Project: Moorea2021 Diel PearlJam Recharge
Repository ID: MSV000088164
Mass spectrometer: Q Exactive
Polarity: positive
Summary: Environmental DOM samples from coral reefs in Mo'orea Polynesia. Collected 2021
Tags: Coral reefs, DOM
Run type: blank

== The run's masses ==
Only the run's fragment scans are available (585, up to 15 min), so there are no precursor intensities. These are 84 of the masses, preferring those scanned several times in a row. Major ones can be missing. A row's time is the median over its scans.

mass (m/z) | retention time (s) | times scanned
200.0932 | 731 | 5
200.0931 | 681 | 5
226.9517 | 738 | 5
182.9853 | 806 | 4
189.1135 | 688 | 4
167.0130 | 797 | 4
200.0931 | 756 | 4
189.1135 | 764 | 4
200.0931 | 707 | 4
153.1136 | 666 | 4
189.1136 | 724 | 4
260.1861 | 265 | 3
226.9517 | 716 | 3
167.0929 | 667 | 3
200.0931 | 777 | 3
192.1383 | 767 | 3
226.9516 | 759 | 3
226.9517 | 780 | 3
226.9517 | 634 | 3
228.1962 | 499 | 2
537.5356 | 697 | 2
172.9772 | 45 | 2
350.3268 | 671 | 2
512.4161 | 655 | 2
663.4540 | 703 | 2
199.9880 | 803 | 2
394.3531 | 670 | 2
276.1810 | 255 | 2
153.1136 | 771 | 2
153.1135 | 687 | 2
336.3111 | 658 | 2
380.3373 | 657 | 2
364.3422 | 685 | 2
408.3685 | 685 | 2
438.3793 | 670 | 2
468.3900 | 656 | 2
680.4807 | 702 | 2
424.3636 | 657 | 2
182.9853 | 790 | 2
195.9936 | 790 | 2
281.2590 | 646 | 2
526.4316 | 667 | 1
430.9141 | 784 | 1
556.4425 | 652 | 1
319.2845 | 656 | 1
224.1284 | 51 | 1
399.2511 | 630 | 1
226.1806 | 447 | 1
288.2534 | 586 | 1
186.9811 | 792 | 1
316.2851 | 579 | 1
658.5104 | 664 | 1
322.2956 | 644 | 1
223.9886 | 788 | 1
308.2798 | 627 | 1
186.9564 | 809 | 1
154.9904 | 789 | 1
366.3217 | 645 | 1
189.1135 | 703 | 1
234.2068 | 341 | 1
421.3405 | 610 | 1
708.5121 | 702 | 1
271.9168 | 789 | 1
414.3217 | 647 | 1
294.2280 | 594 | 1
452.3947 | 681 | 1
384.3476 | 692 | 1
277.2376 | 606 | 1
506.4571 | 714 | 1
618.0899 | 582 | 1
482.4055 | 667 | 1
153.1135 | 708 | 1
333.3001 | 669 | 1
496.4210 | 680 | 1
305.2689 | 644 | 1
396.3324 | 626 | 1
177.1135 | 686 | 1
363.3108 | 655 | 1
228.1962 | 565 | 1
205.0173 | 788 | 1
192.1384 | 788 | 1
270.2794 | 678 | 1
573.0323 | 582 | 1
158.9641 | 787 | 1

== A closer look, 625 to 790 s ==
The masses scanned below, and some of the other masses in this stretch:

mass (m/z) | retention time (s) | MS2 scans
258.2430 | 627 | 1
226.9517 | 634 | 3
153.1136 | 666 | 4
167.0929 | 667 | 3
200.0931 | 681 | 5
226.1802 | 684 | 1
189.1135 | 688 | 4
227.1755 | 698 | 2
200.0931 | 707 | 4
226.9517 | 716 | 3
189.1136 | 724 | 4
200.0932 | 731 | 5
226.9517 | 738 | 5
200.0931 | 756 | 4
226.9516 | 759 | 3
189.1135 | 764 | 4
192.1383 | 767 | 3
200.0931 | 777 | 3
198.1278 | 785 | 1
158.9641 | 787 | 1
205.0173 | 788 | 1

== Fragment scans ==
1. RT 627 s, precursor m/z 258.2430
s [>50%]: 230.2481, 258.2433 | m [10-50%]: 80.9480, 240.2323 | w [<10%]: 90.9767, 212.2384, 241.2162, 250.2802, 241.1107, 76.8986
Likely formula C15H31NO2 ([M+H]+, ion C15H32NO2+).
Assigned peaks:
  258.2433 C15H32NO2+ (precursor)
  241.2162 C15H29O2+ loss of NH3
  240.2323 C15H30NO+ loss of H2O
  230.2481 C14H32NO+ loss of CO
  212.2384 C14H30N+ loss of CH2O2

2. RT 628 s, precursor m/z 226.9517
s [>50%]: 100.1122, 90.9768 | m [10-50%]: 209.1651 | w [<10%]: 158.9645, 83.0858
Likely salt cluster ion. This scan alone may not settle the call.

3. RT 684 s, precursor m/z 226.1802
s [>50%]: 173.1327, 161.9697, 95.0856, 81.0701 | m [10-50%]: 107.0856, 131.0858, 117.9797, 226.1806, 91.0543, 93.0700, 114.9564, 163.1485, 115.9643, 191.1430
Likely formula C13H23NO2 ([M+H]+, ion C13H24NO2+).
Assigned peaks:
  226.1806 C13H24NO2+ (precursor)
  191.1430 C13H19O+ loss of H2O + NH3
  173.1327 C13H17+ loss of 2 H2O + NH3
  163.1485 C12H19+ loss of CH5NO2
  131.0858 C10H11+
  107.0856 C8H11+ loss of C5H13NO2
  95.0856 C7H11+ loss of C6H13NO2
  93.0700 C7H9+ loss of C6H15NO2
  91.0543 C7H7+
  81.0701 C6H9+ loss of C7H15NO2

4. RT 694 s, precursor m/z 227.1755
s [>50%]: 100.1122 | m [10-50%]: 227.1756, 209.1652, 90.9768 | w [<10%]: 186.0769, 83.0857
Tentatively 1,8-diazacyclotetradecane-2,7-dione, O=C1CCCCC(=O)NCCCCCCN1 (C12H22N2O2, [M+H]+).
Ranked candidates for C12H22N2O2 [M+H]+:
  1,8-diazacyclotetradecane-2,7-dione, O=C1CCCCC(=O)NCCCCCCN1: 0.65
  none of these: 0.35
Assigned peaks:
  227.1756 C12H23N2O2+ (precursor)
  209.1652 C12H21N2O+ loss of H2O
  100.1122 C6H14N+ loss of C6H9NO2
  83.0857 C6H11+ loss of C6H12N2O2

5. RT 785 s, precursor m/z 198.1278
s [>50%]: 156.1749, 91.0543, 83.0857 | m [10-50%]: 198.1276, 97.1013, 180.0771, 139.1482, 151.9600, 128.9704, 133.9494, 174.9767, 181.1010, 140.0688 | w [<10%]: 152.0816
Best ion formula, uncertain: C14H16N+.

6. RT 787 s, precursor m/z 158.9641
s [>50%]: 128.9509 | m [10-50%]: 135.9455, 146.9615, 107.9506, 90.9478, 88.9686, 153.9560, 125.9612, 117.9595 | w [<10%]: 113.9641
Likely salt cluster ion.

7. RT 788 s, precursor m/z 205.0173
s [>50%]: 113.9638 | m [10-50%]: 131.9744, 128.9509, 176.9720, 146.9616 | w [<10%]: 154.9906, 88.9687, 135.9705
Likely inorganic or metal-containing ion.

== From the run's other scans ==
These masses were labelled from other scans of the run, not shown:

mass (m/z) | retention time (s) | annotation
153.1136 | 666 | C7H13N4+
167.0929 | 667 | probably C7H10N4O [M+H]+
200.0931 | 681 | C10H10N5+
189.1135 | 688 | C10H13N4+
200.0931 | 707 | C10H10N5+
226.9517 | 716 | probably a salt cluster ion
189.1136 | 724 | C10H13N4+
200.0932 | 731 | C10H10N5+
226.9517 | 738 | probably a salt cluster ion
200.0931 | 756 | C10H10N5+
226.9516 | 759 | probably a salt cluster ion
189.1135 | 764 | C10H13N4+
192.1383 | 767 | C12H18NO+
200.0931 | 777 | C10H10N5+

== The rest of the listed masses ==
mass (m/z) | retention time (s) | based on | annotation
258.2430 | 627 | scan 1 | probably C15H31NO2 [M+H]+
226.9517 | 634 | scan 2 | probably a salt cluster ion
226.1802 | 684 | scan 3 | probably C13H23NO2 [M+H]+
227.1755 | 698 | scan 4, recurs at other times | tentatively 1,8-diazacyclotetradecane-2,7-dione, C12H22N2O2 [M+H]+, usually a lab contaminant (perhaps background, or a peak's tail)
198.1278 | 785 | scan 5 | tentatively C14H16N+
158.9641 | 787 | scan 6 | probably a salt cluster ion
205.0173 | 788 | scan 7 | probably an inorganic or metal-containing ion